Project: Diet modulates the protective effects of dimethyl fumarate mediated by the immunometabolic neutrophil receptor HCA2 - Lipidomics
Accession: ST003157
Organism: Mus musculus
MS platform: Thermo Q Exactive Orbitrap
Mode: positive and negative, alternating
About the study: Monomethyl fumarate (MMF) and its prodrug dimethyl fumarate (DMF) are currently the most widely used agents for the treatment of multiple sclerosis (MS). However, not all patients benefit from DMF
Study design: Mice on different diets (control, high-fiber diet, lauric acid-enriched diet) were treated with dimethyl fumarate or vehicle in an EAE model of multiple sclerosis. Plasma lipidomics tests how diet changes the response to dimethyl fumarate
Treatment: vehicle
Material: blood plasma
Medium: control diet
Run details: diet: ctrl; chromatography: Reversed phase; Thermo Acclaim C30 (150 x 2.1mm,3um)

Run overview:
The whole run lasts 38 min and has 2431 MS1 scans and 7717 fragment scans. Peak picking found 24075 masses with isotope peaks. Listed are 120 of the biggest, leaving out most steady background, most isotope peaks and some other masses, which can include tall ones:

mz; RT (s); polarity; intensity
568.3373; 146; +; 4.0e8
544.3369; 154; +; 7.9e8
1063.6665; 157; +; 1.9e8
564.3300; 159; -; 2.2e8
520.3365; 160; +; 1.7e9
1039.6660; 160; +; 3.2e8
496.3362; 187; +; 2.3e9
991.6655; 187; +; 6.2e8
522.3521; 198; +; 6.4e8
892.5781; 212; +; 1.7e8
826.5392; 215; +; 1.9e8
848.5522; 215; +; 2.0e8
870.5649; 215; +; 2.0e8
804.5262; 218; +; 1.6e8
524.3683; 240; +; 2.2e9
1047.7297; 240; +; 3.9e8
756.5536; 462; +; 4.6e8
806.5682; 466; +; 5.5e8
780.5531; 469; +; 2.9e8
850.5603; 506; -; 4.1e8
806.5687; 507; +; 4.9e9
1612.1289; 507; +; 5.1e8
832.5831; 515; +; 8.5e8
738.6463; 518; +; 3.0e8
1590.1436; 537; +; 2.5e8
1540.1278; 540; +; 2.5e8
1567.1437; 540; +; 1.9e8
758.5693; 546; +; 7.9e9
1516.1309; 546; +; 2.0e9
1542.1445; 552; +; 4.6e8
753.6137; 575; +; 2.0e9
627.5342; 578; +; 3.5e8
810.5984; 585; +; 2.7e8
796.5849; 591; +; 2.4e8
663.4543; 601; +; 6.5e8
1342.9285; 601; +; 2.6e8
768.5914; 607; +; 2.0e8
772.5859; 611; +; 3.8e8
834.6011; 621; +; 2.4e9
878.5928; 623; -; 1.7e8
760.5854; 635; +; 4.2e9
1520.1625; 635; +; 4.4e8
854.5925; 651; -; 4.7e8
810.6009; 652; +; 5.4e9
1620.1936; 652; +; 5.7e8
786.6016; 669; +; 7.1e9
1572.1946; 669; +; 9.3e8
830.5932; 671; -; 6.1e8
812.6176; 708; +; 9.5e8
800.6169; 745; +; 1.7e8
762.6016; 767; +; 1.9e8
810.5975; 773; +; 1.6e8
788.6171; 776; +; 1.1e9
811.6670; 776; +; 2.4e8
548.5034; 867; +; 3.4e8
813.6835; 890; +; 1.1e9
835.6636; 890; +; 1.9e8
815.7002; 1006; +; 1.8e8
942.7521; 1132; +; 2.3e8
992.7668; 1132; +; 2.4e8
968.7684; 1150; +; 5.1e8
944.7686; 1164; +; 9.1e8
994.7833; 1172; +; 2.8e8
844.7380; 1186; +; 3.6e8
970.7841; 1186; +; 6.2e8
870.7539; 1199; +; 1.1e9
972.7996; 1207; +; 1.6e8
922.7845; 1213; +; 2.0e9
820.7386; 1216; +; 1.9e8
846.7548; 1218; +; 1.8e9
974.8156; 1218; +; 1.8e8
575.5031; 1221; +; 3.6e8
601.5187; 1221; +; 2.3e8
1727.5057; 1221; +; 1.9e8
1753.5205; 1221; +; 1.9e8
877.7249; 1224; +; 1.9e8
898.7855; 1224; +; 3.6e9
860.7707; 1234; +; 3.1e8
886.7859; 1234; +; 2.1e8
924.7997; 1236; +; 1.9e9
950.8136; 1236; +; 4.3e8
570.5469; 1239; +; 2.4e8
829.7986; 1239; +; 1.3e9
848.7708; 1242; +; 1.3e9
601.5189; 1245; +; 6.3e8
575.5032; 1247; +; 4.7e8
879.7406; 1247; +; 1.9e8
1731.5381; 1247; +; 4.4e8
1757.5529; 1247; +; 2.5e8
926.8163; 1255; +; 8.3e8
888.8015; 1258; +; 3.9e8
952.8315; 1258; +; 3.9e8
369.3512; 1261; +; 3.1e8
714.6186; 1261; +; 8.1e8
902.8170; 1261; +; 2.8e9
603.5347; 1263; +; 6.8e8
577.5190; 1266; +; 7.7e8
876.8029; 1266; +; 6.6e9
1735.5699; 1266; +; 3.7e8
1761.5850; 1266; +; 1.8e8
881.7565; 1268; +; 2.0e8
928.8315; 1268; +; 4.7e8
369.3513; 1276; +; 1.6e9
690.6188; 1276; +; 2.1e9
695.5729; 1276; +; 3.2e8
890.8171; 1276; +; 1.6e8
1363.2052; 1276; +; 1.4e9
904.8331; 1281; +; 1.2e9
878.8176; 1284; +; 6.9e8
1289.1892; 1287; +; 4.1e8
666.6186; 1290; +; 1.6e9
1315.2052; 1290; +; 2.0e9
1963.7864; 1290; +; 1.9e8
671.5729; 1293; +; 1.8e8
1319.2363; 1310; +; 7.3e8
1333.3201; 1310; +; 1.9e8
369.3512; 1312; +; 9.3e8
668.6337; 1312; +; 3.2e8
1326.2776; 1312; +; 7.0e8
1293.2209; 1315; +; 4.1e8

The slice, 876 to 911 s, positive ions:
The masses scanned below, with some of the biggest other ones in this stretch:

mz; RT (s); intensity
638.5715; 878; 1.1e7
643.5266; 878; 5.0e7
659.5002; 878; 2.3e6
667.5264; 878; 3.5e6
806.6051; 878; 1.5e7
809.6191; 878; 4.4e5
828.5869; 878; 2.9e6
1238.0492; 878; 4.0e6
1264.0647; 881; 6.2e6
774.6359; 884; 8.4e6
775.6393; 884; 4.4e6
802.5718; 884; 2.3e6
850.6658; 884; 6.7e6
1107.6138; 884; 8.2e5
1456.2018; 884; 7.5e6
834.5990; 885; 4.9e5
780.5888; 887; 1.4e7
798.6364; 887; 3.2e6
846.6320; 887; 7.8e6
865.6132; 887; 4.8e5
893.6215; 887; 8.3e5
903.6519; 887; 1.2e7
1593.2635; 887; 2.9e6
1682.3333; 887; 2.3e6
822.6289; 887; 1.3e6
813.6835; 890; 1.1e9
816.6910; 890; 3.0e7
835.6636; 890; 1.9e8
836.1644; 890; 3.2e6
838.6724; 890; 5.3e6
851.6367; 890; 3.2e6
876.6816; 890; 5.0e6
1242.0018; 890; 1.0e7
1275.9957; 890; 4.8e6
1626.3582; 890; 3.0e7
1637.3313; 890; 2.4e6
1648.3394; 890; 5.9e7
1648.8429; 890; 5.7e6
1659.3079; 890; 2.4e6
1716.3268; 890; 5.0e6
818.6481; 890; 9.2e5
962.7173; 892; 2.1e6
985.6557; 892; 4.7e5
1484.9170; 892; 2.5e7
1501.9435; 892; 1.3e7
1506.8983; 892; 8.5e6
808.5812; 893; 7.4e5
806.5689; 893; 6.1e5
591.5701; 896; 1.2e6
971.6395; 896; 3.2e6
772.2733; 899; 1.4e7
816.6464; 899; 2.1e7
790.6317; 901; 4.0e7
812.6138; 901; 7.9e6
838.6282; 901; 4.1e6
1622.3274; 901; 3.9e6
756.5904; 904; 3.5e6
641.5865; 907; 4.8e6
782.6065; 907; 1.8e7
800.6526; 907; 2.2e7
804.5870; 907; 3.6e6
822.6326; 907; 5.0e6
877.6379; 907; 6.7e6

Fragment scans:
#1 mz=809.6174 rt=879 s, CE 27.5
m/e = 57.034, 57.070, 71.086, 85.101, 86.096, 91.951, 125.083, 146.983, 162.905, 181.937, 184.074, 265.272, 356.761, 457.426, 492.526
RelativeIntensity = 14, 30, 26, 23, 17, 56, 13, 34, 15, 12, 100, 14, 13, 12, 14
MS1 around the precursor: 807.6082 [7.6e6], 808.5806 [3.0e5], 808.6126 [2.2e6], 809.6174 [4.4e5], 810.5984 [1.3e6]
By mass alone: 86.096 C5H12N+, 85.101 C6H13+, 71.086 C5H11+, 57.070 C4H9+, 57.034 C3H5O+.

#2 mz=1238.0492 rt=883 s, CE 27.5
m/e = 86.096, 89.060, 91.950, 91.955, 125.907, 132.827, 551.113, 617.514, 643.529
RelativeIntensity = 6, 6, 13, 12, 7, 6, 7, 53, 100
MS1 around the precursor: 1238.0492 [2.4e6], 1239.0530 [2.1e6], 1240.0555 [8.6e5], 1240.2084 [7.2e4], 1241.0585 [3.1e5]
By mass alone: 89.060 C4H9O2+, 86.096 C5H12N+.

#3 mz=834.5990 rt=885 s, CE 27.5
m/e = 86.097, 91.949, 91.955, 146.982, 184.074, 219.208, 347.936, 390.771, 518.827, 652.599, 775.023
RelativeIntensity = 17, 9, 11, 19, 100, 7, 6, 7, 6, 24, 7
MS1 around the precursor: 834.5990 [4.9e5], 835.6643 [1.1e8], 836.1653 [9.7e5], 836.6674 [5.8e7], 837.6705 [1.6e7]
Probably PC 40:6, C48H84NO8P, as [M+H]+. A better scan would help confirm this.
Annotated peaks:
  184.074 = C5H15NO4P+
  86.097 = C5H12N+

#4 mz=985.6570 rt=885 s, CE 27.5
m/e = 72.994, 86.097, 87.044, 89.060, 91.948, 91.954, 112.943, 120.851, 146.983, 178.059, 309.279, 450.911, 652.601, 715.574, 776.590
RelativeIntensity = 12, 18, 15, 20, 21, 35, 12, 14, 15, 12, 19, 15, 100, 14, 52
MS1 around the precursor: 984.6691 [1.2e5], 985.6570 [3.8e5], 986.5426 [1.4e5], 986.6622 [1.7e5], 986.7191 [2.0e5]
By mass alone: 89.060 C4H9O2+, 87.044 C4H7O2+, 86.097 C5H12N+. Often a marker: 89.060 (polyethylene glycol unit), 86.097 (leucine or isoleucine immonium); isomers are possible.

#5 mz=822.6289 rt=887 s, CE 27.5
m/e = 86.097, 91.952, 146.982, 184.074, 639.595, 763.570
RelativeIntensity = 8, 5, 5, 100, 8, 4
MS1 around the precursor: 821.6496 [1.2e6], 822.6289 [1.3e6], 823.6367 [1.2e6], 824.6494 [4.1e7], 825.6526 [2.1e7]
Probably PC O-40:5, C48H88NO7P, as [M+H]+.
Annotated peaks:
  184.074 = C5H15NO4P+
  86.097 = C5H12N+

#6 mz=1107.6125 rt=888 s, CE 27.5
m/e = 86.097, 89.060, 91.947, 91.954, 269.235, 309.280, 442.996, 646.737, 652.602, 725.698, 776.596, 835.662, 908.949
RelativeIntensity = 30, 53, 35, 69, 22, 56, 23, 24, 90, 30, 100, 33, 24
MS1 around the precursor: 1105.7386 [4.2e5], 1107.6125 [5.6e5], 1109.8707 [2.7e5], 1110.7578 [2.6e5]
By mass alone: 89.060 C4H9O2+, 86.097 C5H12N+. Often a marker: 89.060 (polyethylene glycol unit), 86.097 (leucine or isoleucine immonium); isomers are possible.

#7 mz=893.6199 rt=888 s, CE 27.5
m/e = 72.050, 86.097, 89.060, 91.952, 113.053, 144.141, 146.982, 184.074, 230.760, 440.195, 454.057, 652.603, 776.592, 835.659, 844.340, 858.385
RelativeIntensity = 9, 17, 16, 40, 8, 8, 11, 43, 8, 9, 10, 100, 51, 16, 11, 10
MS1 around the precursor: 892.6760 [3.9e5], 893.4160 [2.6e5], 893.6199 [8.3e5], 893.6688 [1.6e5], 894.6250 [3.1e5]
By mass alone: 89.060 C4H9O2+, 86.097 C5H12N+. Often a marker: 89.060 (polyethylene glycol unit); isomers are possible.

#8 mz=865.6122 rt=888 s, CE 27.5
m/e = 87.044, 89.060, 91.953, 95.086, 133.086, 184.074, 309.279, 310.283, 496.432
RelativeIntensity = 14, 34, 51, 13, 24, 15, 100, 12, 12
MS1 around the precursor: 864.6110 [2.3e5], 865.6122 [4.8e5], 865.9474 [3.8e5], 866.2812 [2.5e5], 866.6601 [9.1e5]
By mass alone: 95.086 C7H11+, 89.060 C4H9O2+, 87.044 C4H7O2+. Often a marker: 89.060 (polyethylene glycol unit); isomers are possible.

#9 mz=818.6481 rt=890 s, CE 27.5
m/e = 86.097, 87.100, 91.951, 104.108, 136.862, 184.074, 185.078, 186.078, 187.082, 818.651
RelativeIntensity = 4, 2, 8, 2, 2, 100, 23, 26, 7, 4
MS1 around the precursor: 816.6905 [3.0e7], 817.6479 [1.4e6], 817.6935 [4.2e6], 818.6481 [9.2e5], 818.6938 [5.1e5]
Probably PC 38:1, C46H90NO8P, as [M+H]+. The selected precursor is its M+2 isotope peak.

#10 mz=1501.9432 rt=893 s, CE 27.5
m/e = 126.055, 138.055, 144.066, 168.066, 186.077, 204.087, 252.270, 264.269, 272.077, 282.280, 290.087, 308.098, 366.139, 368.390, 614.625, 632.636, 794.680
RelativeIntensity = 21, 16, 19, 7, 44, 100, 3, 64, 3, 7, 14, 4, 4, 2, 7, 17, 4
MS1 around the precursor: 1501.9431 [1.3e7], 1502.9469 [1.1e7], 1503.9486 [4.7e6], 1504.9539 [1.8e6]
Likely formula C73H133N3O27 ([M+NH4]+, ion C73H137N4O27+). Another ion of the same compound would help confirm this.
Annotated peaks:
  290.087 = C11H16NO8+
  282.280 = C18H36NO+
  264.269 = C18H34N+
  204.087 = C8H14NO5+
  186.077 = C8H12NO4+
  168.066 = C8H10NO3+
  144.066 = C6H10NO3+
  138.055 = C7H8NO2+
  126.055 = C6H8NO2+

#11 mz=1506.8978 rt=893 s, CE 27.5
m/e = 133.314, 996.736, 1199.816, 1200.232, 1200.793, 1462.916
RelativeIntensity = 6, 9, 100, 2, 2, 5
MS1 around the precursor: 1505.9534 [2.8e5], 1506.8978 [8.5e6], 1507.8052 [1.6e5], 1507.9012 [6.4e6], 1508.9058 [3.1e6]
Comes out with scan 10, and the two masses fit one molecule, C73H133N3O27, as [M+NH4]+ there and [M+Na]+ here. Tentatively CCCCCCCCCCCCCC=CC(O)C(COC1OC(CO)C(OC2OC(CO)C(OC3OC(CO)C(O)C(O)C3NC(C)=O)C(OC3(C(=O)O)CC(O)C(NC(=O)CO)C(C(O)C(O)CO)O3)C2O)C(O)C1O)NC(=O)CCCCCCCCCCCCCCCCCCCCCCC or a related isomer (C73H133N3O27, [M+Na]+).
Ranked candidates for C73H133N3O27 [M+Na]+:
  CCCCCCCCCCCCCC=CC(O)C(COC1OC(CO)C(OC2OC(CO)C(OC3OC(CO)C(O)C(O)C3NC(C)=O)C(OC3(C(=O)O)CC(O)C(NC(=O)CO)C(C(O)C(O)CO)O3)C2O)C(O)C1O)NC(=O)CCCCCCCCCCCCCCCCCCCCCCC 21%
  not listed 79%
Annotated peaks:
  1462.916 = C72H133N3NaO25+ (CO2 lost)

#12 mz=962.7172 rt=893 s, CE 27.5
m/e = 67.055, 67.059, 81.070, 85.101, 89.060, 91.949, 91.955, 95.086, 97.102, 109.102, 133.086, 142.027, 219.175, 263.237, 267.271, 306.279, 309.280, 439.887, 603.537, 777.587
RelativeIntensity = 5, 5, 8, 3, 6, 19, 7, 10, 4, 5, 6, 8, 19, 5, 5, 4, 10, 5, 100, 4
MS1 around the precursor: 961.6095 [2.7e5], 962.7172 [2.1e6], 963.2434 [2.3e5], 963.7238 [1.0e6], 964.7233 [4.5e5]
By mass alone: 109.102 C8H13+, 95.086 C7H11+, 89.060 C4H9O2+, 81.070 C6H9+.

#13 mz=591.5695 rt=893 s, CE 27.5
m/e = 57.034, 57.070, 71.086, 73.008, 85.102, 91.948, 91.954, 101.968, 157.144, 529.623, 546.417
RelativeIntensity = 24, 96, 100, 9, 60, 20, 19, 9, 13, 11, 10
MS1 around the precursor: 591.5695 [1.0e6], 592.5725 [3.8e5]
Ranked ion formulas (unconfirmed): C39H75O3+, score 0.73. Assuming C39H75O3+: fragments: 85.102 C6H13+, 71.086 C5H11+, 57.070 C4H9+, 57.034 C3H5O+.

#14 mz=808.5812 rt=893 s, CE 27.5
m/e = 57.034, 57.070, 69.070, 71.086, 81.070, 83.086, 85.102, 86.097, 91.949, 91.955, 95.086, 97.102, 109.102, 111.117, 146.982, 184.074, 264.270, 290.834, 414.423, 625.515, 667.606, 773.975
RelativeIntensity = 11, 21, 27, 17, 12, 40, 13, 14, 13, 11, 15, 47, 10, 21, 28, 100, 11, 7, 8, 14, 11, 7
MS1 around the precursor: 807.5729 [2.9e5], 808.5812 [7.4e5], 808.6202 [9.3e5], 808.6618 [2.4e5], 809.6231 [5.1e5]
Best ion formula, uncertain: C46H83NO8P+. Likely class: Glycerophospholipids. A better scan would help confirm this. The spectrum may be mixed.
Annotated peaks:
  667.606 = C45H79O3+
  264.270 = C18H34N+
  184.074 = C5H15NO4P+
  111.117 = C8H15+
  109.102 = C8H13+
  97.102 = C7H13+
  95.086 = C7H11+
  86.097 = C5H12N+
  85.102 = C6H13+
  83.086 = C6H11+
  81.070 = C6H9+
  71.086 = C5H11+
  69.070 = C5H9+
  57.070 = C4H9+
  57.034 = C3H5O+

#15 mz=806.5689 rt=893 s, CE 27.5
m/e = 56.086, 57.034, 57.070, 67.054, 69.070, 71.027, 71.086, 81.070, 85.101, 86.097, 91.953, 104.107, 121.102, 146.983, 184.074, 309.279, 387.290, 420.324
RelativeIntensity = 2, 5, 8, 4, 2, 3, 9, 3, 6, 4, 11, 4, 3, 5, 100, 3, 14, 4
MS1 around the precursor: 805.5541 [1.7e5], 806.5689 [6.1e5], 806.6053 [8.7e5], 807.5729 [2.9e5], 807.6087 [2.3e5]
Likely formula C46H80NO8P ([M+H]+, ion C46H81NO8P+). A better scan would help confirm this. The spectrum may be mixed.
Annotated peaks:
  387.290 = C25H39O3+
  184.074 = C5H15NO4P+
  85.101 = C6H13+
  71.086 = C5H11+
  67.054 = C5H7+
  57.070 = C4H9+
  57.034 = C3H5O+

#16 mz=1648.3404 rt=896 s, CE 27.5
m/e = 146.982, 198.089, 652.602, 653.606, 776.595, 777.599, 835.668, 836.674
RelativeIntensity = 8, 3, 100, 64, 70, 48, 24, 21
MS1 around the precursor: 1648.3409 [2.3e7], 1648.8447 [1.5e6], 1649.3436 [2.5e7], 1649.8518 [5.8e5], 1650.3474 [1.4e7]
Ion formula C94H186N4NaO12P2+; adduct and structure open. Another ion of the same compound would help confirm this. Much of the strong signal is not assigned to this ion.

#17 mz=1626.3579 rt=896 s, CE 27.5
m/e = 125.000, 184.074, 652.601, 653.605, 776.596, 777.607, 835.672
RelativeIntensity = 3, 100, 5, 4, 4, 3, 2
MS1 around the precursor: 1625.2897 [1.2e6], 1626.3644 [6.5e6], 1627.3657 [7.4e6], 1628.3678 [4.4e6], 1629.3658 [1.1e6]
[2M+H]+ of SM 42:2;O2, C47H93N2O6P. Another ion of the same compound would help confirm this.
Annotated peaks:
  184.074 = C5H15NO4P+

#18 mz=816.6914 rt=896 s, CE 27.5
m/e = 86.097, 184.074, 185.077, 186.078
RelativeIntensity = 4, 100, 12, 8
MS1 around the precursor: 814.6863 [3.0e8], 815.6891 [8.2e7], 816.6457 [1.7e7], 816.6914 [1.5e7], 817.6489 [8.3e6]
Best ion formula, uncertain: C46H95N3O6P+. Another ion of the same compound would help confirm this. The spectrum may be mixed.
Annotated peaks:
  184.074 = C5H15NO4P+
  86.097 = C5H12N+

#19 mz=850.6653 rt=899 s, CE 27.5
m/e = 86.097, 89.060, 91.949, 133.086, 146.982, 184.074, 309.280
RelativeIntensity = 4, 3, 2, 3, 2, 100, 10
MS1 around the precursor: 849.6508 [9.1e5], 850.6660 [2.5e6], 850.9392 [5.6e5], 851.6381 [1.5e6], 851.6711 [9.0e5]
Probably PC O-42:5, C50H92NO7P, as [M+H]+.
Annotated peaks:
  309.280 = C20H37O2+
  184.074 = C5H15NO4P+
  86.097 = C5H12N+

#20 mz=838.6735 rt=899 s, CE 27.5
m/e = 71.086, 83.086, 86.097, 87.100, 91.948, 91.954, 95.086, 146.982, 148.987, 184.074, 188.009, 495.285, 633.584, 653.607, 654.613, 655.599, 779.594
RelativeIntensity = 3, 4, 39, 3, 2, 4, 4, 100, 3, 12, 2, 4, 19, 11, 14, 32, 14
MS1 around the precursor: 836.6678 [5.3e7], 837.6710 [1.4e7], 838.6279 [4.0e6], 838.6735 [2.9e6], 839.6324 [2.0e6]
Best ion formula, uncertain: C46H94N3NaO6P+. Another ion of the same compound would help confirm this. The spectrum may be mixed.
Annotated peaks:
  146.982 = C2H5NaO4P+
  95.086 = C7H11+
  86.097 = C5H12N+

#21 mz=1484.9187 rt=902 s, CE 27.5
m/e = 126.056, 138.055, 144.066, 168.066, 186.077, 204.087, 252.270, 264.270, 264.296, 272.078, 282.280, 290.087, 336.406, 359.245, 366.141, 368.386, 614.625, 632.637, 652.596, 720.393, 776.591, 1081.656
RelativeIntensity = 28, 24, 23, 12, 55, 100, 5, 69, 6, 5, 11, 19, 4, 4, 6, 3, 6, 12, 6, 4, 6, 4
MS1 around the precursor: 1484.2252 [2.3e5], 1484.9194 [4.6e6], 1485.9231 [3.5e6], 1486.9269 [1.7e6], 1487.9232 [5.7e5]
Comes out with scan 11, and the two masses fit one molecule, C73H133N3O27, as [M+Na]+ there and [M+H]+ here. Tentatively CCCCCCCCCCCCCC=CC(O)C(COC1OC(CO)C(OC2OC(CO)C(OC3OC(CO)C(O)C(O)C3NC(C)=O)C(OC3(C(=O)O)CC(O)C(NC(=O)CO)C(C(O)C(O)CO)O3)C2O)C(O)C1O)NC(=O)CCCCCCCCCCCCCCCCCCCCCCC or a related isomer (C73H133N3O27, [M+H]+).
Annotated peaks:
  366.141 = C14H24NO10+
  290.087 = C11H16NO8+
  282.280 = C18H36NO+
  272.078 = C11H14NO7+
  264.270 = C18H34N+
  252.270 = C17H34N+
  204.087 = C8H14NO5+
  186.077 = C8H12NO4+
  168.066 = C8H10NO3+
  144.066 = C6H10NO3+
  138.055 = C7H8NO2+
  126.056 = C6H8NO2+

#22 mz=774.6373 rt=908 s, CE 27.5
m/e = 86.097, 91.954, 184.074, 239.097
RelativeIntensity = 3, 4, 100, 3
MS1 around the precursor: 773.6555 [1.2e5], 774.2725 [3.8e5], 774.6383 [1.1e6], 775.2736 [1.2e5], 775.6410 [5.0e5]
Lipid: PC O-36:1 (C44H88NO7P, [M+H]+).
Annotated peaks:
  184.074 = C5H15NO4P+

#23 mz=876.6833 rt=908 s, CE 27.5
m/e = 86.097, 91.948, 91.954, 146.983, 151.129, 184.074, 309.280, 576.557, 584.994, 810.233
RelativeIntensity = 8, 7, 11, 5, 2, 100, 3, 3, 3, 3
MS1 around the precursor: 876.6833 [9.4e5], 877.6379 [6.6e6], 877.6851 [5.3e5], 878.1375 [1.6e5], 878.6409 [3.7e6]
Likely formula C52H94NO7P ([M+H]+, ion C52H95NO7P+).
Annotated peaks:
  184.074 = C5H15NO4P+
  86.097 = C5H12N+

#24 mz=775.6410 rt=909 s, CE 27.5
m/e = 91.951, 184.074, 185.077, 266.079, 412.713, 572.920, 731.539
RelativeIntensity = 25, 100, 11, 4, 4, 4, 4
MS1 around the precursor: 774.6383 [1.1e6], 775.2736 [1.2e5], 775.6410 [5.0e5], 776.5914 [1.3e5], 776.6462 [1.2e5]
[M+H]+ of PC O-36:1, C44H88NO7P. The selected precursor is its M+1 isotope peak.

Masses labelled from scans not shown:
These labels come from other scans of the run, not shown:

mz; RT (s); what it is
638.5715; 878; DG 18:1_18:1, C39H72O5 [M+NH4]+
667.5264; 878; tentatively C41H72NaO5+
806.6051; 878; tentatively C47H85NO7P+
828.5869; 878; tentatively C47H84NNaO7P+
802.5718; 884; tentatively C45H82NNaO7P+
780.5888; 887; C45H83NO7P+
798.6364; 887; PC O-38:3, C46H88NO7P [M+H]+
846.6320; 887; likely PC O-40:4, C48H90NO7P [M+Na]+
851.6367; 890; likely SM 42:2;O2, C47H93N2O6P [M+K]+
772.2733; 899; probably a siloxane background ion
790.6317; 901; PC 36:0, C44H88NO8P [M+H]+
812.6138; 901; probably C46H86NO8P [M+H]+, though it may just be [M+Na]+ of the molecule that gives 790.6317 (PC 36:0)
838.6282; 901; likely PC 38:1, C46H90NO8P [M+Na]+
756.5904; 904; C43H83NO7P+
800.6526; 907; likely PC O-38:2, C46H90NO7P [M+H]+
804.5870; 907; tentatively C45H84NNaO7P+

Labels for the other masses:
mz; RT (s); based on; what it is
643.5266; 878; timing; probably [M+Na]+ of the molecule that gives 638.5715 (DG 18:1_18:1)
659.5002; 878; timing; probably [M+K]+ of the molecule that gives 638.5715 (DG 18:1_18:1)
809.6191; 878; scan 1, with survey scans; probably an isotope peak of 806.6051
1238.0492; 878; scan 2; not assigned
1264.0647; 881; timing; probably [2M+Na]+ of the molecule that gives 638.5715 (DG 18:1_18:1)
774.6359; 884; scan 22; PC O-36:1, C44H88NO7P [M+H]+
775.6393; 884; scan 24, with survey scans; probably an isotope peak of 774.6359
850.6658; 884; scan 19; likely PC O-42:5, C50H92NO7P [M+H]+
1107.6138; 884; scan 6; not assigned
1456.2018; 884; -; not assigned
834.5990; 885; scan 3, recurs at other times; likely PC 40:6, C48H84NO8P [M+H]+ (perhaps background, or a peak's tail)
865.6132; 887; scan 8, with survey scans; probably an isotope peak of 865.2819
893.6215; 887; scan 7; not assigned
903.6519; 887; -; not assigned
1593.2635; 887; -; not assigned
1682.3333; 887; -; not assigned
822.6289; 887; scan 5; likely PC O-40:5, C48H88NO7P [M+H]+
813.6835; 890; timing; probably [M+H]+ of the molecule that gives 851.6367 (likely SM 42:2;O2)
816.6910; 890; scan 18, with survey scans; probably an isotope peak of 813.6835, and not the ion that its scan alone suggests
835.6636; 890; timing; probably [M+Na]+ of the molecule that gives 851.6367 (likely SM 42:2;O2)
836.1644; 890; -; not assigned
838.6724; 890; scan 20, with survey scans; probably an isotope peak of 835.6636, and not the ion that its scan alone suggests
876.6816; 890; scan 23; probably C52H94NO7P [M+H]+
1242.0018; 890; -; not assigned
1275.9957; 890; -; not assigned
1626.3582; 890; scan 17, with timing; probably [2M+H]+ of the molecule that gives 851.6367 (likely SM 42:2;O2)
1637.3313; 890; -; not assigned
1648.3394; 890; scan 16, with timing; probably [2M+Na]+ of the molecule that gives 851.6367 (likely SM 42:2;O2)
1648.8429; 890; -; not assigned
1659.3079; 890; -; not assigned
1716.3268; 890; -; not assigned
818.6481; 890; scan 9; perhaps an isotope peak of C46H91NO8P+
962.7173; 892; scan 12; not assigned
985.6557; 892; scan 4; not assigned
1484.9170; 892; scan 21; tentatively CCCCCCCCCCCCCC=CC(O)C(COC1OC(CO)C(OC2OC(CO)C(OC3OC(CO)C(O)C(O)C3NC(C)=O)C(OC3(C(=O)O)CC(O)C(NC(=O)CO)C(C(O)C(O)CO)O3)C2O)C(O)C1O)NC(=O)CCCCCCCCCCCCCCCCCCCCCCC or an isomer, C73H133N3O27 [M+H]+
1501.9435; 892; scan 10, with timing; probably [M+NH4]+ of the molecule that gives 1484.9170 (C73H133N3O27)
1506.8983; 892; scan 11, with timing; probably [M+Na]+ of the molecule that gives 1484.9170 (C73H133N3O27)
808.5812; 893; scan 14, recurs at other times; tentatively C46H83NO8P+ (the spectrum may be mixed) (perhaps background, or a peak's tail)
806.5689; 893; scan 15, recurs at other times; probably C46H80NO8P [M+H]+ (the spectrum may be mixed) (perhaps background, or a peak's tail)
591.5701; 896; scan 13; not assigned
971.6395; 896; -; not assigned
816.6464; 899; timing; probably [M+H]+ of the molecule that gives 838.6282 (likely PC 38:1)
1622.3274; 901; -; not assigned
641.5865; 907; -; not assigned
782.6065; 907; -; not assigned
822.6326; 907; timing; probably [M+Na]+ of the molecule that gives 800.6526 (likely PC O-38:2)
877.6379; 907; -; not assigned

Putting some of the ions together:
- At 878 s, 4 masses probably come from one molecule, DG 18:1_18:1 (C39H72O5): 638.5715 [M+NH4]+, 643.5266 [M+Na]+, 659.5002 [M+K]+ and 1264.0647 [2M+Na]+.
- At 890 s, 5 masses probably come from one molecule, likely SM 42:2;O2 (C47H93N2O6P): 851.6367 [M+K]+, 813.6835 [M+H]+, 835.6636 [M+Na]+, 1626.3582 [2M+H]+ and 1648.3394 [2M+Na]+.
- At 892 s, 3 masses probably come from one molecule, tentatively CCCCCCCCCCCCCC=CC(O)C(COC1OC(CO)C(OC2OC(CO)C(OC3OC(CO)C(O)C(O)C3NC(C)=O)C(OC3(C(=O)O)CC(O)C(NC(=O)CO)C(C(O)C(O)CO)O3)C2O)C(O)C1O)NC(=O)CCCCCCCCCCCCCCCCCCCCCCC or an isomer (C73H133N3O27): 1484.9170 [M+H]+, 1506.8983 [M+Na]+ and 1501.9435 [M+NH4]+.
- At 901 s, 2 masses probably come from one molecule, likely PC 38:1 (C46H90NO8P): 838.6282 [M+Na]+ and 816.6464 [M+H]+.
- At 907 s, 2 masses probably come from one molecule, likely PC O-38:2 (C46H90NO7P): 800.6526 [M+H]+ and 822.6326 [M+Na]+.